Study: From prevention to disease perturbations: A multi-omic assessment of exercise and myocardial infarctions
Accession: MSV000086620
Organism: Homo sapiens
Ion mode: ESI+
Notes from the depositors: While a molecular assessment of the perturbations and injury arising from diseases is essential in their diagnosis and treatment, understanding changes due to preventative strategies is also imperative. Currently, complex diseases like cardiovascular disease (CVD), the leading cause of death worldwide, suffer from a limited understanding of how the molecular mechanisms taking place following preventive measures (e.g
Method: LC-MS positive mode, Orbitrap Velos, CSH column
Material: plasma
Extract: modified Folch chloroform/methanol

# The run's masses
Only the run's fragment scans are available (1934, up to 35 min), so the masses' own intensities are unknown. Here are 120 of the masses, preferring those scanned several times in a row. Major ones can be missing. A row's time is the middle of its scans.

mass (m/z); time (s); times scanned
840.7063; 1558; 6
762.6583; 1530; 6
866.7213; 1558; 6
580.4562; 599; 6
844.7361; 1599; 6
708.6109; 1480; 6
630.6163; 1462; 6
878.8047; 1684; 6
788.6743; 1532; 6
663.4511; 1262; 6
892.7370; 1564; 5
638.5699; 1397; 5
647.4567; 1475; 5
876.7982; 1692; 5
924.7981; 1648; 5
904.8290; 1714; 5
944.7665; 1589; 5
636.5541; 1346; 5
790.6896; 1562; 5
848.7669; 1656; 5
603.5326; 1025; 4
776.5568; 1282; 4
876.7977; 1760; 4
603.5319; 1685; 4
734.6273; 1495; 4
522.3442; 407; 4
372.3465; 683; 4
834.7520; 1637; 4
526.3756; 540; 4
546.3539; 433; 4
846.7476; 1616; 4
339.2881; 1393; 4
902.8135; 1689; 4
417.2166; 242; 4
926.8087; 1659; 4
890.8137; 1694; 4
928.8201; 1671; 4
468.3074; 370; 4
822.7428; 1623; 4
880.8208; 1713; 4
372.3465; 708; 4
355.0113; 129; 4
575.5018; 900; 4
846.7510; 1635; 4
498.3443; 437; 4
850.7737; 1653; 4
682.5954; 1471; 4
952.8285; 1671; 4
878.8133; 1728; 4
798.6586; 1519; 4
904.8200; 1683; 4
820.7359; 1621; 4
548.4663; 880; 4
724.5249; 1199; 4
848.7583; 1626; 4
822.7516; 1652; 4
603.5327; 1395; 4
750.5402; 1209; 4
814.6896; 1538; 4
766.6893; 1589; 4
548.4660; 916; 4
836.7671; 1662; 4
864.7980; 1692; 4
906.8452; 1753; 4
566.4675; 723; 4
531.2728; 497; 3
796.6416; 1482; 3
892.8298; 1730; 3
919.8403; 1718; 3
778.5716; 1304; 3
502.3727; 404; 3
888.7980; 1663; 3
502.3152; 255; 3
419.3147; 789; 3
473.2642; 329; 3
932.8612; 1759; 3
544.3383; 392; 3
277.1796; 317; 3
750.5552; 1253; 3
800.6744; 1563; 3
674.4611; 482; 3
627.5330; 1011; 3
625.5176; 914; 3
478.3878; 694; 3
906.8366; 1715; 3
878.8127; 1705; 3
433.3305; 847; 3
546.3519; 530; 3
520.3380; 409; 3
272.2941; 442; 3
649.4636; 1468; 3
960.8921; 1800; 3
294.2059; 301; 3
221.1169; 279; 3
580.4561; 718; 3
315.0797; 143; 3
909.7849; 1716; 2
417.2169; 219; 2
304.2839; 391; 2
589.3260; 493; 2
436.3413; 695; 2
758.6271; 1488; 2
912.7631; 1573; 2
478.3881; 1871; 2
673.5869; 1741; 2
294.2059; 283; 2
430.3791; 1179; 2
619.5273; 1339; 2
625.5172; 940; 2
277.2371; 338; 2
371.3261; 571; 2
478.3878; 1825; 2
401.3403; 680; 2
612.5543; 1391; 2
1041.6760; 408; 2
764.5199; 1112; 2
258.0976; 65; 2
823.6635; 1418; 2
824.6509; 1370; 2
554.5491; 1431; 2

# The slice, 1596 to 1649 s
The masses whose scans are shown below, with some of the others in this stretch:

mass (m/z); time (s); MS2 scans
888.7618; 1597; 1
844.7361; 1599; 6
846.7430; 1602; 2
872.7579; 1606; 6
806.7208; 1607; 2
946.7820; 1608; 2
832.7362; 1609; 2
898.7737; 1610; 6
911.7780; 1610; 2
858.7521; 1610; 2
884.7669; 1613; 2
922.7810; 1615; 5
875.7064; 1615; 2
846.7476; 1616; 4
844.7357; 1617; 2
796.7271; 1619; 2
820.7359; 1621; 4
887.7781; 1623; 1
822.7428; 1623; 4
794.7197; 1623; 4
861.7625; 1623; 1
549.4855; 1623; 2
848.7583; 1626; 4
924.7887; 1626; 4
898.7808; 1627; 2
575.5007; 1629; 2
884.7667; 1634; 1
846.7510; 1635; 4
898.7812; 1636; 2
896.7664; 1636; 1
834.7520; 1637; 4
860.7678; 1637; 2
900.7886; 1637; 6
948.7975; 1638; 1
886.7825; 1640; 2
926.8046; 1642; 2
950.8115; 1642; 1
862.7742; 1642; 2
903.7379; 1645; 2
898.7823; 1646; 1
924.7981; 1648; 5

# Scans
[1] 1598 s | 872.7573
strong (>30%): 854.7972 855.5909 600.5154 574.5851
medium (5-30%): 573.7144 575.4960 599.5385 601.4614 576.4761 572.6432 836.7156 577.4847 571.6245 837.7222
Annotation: Tentative composition C55H100NO6+. What was isolated is the M+2 isotope of that ion.

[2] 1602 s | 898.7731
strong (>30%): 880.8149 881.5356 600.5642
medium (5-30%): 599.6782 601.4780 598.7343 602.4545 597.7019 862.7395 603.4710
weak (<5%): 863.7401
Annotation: Tentative composition C57H102NO6+. What was isolated is the M+2 isotope of that ion.

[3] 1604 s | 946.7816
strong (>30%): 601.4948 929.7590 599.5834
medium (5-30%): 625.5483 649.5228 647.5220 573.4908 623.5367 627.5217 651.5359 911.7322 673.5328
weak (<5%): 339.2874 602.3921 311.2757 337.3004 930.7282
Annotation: Composition C61H104NO6+; not identified further. Likely class: Glycerolipids.
Peak assignments:
- 601.4948 = C42H65O2+
- 623.5367 = C42H71O3+
- 647.5220 = C40H71O6+
- 651.5359 = C43H71O4+
- 929.7590 = C61H101O6+ (NH3 lost)

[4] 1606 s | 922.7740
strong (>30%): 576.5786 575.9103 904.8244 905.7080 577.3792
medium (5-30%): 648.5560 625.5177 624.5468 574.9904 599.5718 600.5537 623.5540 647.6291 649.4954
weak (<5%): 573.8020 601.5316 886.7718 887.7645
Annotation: Tentative composition C59H102NO6+. What was isolated is the M+2 isotope of that ion.

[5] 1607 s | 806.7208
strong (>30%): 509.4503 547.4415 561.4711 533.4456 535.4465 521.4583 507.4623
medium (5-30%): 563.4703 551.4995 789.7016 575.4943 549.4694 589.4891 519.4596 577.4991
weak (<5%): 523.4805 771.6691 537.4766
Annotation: Composition C50H96NO6+; not identified further.

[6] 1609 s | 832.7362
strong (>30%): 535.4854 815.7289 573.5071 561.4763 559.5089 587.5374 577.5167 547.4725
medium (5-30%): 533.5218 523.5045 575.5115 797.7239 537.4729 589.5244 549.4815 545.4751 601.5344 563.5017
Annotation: Composition C52H98NO6+; not identified further. Likely class: Glycerolipids.
Peak assignments:
- 545.4751 = C32H65O6+
- 547.4725 = C35H63O4+
- 559.5089 = C37H67O3+
- 561.4763 = C35H63NO4+•
- 563.5017 = C36H67O4+
- 573.5071 = C34H69O6+
- 577.5167 = C37H69O4+
- 587.5374 = C39H71O3+
- 797.7239 = C52H95NO4+•

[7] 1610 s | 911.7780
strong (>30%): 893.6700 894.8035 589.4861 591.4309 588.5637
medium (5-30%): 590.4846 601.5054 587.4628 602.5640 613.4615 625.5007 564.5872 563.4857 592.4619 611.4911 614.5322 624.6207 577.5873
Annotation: Tentative composition C57H103N2O6+. This ion alone may not settle the call.

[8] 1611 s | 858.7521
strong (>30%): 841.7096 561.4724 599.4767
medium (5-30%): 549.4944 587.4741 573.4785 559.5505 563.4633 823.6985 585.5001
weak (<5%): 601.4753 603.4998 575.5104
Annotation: Composition C54H100NO6+; not identified further.

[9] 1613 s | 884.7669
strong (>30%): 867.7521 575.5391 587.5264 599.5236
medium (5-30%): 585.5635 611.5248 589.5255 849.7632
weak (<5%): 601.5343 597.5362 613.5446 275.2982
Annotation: Tentative composition C56H102NO6+.
Peak assignments:
- 575.5391 = C38H71O3+
- 599.5236 = C36H71O6+
- 611.5248 = C37H71O6+

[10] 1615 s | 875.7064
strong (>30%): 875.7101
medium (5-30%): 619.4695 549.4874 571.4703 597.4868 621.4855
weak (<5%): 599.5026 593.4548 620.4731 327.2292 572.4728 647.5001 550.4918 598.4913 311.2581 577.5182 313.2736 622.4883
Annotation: Likely formula C55H96O6 ([M+Na]+, ion C55H96NaO6+). Likely class: Glycerolipids.
Peak assignments:
- 311.2581 = C19H35O3+
- 313.2736 = C19H37O3+
- 327.2292 = C20H32NaO2+
- 549.4874 = C35H65O4+
- 619.4695 = C39H64NaO4+
- 647.5001 = C41H68NaO4+
- 875.7101 = C55H96NaO6+ (precursor)

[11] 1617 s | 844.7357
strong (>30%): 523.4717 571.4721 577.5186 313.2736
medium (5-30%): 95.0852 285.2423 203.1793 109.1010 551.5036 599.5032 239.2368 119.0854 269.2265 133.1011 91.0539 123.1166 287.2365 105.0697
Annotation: Lipid: TG 50:4 (C53H94O6, [M+NH4]+).
Peak assignments:
- 91.0539 = C7H7+
- 95.0852 = C7H11+
- 105.0697 = C8H9+
- 109.1010 = C8H13+
- 119.0854 = C9H11+
- 123.1166 = C9H15+
- 133.1011 = C10H13+
- 203.1793 = C15H23+
- 239.2368 = C16H31O+
- 269.2265 = C20H29+
- 285.2423 = C17H33O3+
- 287.2365 = C20H31O+
- 313.2736 = C19H37O3+
- 523.4717 = C33H63O4+
- 551.5036 = C35H67O4+
- 571.4721 = C37H63O4+
- 577.5186 = C37H69O4+
- 599.5032 = C39H67O4+

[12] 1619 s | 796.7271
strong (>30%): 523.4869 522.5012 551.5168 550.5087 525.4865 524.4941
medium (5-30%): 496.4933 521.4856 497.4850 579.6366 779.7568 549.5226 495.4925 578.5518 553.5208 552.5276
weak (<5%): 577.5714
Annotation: Tentative composition C49H96NO6+. What was isolated is the M+2 isotope of that ion.

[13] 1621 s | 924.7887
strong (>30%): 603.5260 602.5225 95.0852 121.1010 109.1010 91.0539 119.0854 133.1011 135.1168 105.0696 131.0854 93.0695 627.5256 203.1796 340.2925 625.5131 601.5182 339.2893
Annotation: Tentative composition C59H104NO6+. What was isolated is the M+2 isotope of that ion.

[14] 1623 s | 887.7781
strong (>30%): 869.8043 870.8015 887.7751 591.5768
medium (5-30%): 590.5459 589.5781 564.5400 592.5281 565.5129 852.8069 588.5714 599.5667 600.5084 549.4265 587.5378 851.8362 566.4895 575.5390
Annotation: Tentative composition C55H103N2O6+. This ion alone may not settle the call.

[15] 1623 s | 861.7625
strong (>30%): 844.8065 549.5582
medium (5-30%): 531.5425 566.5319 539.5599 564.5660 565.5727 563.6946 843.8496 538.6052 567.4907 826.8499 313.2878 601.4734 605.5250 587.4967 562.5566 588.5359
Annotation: Tentative composition C53H101N2O6+. This ion alone may not settle the call.

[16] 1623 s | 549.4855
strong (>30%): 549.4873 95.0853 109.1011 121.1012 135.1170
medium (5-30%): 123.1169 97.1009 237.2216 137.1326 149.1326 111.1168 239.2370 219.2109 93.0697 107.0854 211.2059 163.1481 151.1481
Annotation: Composition C35H65O4+; not identified further. Likely class: Glycerolipids.
Peak assignments:
- 93.0697 = C7H9+
- 95.0853 = C7H11+
- 97.1009 = C7H13+
- 107.0854 = C8H11+
- 109.1011 = C8H13+
- 111.1168 = C8H15+
- 121.1012 = C9H13+
- 123.1169 = C9H15+
- 135.1170 = C10H15+
- 137.1326 = C10H17+
- 149.1326 = C11H17+
- 151.1481 = C11H19+
- 163.1481 = C12H19+
- 211.2059 = C14H27O+
- 219.2109 = C16H27+
- 237.2216 = C16H29O+
- 239.2370 = C16H31O+
- 549.4873 = C35H65O4+ (precursor)

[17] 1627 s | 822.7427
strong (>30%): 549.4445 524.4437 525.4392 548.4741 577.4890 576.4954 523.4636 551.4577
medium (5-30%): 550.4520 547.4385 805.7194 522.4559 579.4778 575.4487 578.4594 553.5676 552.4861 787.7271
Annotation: Tentative composition C51H98NO6+. What was isolated is the M+2 isotope of that ion.

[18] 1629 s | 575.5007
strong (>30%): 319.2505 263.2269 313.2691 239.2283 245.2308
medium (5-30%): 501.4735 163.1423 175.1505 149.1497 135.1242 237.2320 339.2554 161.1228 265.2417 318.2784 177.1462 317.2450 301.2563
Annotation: Composition C37H67O4+; not identified further. A better scan would help confirm this. Much of the strong signal is not assigned to this ion.

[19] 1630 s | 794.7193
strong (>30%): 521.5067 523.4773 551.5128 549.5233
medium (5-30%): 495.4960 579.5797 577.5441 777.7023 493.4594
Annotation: Tentative composition C49H96NO6+.

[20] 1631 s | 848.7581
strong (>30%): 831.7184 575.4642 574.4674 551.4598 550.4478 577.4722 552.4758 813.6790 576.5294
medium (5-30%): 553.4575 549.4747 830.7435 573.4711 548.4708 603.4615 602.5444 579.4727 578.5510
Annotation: Tentative composition C53H100NO6+. What was isolated is the M+2 isotope of that ion.

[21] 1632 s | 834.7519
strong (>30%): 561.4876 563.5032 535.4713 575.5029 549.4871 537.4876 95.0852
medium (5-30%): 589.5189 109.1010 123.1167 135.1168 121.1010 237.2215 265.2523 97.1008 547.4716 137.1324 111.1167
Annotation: [M+NH4]+ of TG 49:2, C52H96O6 (rule-based lipid annotation). Only the total of carbons and double bonds is known.
Peak assignments:
- 95.0852 = C7H11+
- 97.1008 = C7H13+
- 109.1010 = C8H13+
- 111.1167 = C8H15+
- 121.1010 = C9H13+
- 123.1167 = C9H15+
- 135.1168 = C10H15+
- 137.1324 = C10H17+
- 237.2215 = C16H29O+
- 265.2523 = C18H33O+
- 535.4713 = C34H63O4+
- 537.4876 = C34H65O4+
- 547.4716 = C35H63O4+
- 549.4871 = C35H65O4+
- 561.4876 = C36H65O4+
- 563.5032 = C36H67O4+
- 575.5029 = C37H67O4+
- 589.5189 = C38H69O4+

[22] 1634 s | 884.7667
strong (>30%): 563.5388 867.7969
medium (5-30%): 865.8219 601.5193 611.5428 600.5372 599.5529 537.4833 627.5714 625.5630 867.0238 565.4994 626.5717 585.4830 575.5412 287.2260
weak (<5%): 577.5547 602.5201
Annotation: Tentative composition C56H102NO6+.
Peak assignments:
- 563.5388 = C37H71O3+
- 565.4994 = C39H65O2+
- 577.5547 = C38H73O3+
- 601.5193 = C39H69O4+
- 626.5717 = C38H76NO5+
- 627.5714 = C42H75O3+

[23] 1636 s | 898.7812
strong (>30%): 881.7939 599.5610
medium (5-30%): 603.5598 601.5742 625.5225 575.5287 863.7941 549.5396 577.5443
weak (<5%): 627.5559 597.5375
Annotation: Tentative composition C57H104NO6+.

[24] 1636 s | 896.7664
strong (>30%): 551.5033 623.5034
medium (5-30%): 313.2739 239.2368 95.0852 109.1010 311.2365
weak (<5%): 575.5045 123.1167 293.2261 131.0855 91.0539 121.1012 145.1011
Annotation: Lipid: TG 54:6 (C57H98O6, [M+NH4]+). Only the total of carbons and double bonds is known.
Peak assignments:
- 95.0852 = C7H11+
- 109.1010 = C8H13+
- 123.1167 = C9H15+
- 131.0855 = C10H11+
- 239.2368 = C16H31O+
- 293.2261 = C22H29+
- 311.2365 = C22H31O+
- 313.2739 = C19H37O3+
- 551.5033 = C35H67O4+
- 575.5045 = C37H67O4+
- 623.5034 = C41H67O4+

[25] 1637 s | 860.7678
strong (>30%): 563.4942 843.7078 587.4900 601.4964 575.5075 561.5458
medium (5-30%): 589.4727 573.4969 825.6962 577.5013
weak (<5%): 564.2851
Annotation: Composition C54H102NO6+; not identified further.

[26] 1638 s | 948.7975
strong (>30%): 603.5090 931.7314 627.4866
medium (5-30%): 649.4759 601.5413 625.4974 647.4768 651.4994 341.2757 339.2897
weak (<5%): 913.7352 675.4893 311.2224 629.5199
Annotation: Composition C61H106NO6+; not identified further. A better scan would help confirm this.

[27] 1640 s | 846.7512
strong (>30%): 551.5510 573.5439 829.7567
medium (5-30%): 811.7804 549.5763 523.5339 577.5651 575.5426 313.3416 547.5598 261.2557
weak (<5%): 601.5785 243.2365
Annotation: Tentative composition C53H100NO6+.

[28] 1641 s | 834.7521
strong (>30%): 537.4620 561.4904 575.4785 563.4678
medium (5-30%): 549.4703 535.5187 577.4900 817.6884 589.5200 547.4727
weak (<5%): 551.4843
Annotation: Composition C52H100NO6+; not identified further. Much of the strong signal is not assigned to this ion.

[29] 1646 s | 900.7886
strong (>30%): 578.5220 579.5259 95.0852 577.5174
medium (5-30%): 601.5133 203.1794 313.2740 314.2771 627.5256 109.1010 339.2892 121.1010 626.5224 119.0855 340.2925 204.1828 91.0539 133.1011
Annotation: Composition C57H104NO6+; not identified further. Likely class: Glycerolipids. What was isolated is the M+2 isotope of that ion.

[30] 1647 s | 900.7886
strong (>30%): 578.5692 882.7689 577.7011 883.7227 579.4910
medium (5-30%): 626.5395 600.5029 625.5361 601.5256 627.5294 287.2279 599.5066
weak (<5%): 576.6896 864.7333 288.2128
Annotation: Composition C57H104NO6+; not identified further. What was isolated is the M+2 isotope of that ion.

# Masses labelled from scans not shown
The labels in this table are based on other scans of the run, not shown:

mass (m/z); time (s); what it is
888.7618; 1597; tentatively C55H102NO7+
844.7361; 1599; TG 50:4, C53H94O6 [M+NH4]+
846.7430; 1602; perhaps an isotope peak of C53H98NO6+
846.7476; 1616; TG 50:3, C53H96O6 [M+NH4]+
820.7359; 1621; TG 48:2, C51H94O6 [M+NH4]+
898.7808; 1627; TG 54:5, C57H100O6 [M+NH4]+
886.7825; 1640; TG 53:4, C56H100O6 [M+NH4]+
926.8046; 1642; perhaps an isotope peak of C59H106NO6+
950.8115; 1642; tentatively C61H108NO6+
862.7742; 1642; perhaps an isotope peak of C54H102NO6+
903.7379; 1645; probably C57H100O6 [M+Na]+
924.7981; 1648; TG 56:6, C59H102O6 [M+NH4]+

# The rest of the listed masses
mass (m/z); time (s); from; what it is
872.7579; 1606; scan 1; perhaps an isotope peak of C55H100NO6+
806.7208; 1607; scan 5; probably C50H96NO6+
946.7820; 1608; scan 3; C61H104NO6+
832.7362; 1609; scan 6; C52H98NO6+
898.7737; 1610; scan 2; perhaps an isotope peak of C57H102NO6+
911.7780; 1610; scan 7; tentatively C57H103N2O6+
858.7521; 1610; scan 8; probably C54H100NO6+
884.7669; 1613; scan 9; tentatively C56H102NO6+
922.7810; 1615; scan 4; perhaps an isotope peak of C59H102NO6+
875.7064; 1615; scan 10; probably C55H96O6 [M+Na]+
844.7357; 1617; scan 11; TG 50:4, C53H94O6 [M+NH4]+
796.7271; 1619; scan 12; perhaps an isotope peak of C49H96NO6+
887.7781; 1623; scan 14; tentatively C55H103N2O6+
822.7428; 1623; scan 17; perhaps an isotope peak of C51H98NO6+
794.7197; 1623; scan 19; tentatively C49H96NO6+
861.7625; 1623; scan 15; tentatively C53H101N2O6+
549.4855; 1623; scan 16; C35H65O4+
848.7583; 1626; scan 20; perhaps an isotope peak of C53H100NO6+
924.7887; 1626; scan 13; perhaps an isotope peak of C59H104NO6+
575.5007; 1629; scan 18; probably C37H67O4+ (the spectrum may be mixed)
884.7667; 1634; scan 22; tentatively C56H102NO6+
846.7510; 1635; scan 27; tentatively C53H100NO6+
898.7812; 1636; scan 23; tentatively C57H104NO6+
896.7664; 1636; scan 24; TG 54:6, C57H98O6 [M+NH4]+
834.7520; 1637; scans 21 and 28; TG 49:2, C52H96O6 [M+NH4]+
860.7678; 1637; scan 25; probably C54H102NO6+
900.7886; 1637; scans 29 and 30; perhaps an isotope peak of C57H104NO6+
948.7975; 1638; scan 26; probably C61H106NO6+
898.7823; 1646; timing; probably [M+NH4]+ of the molecule that gives 903.7379 (C57H100O6)

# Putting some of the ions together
- At 1645 s, 2 masses probably come from one molecule, C57H100O6: 903.7379 [M+Na]+ and 898.7823 [M+NH4]+.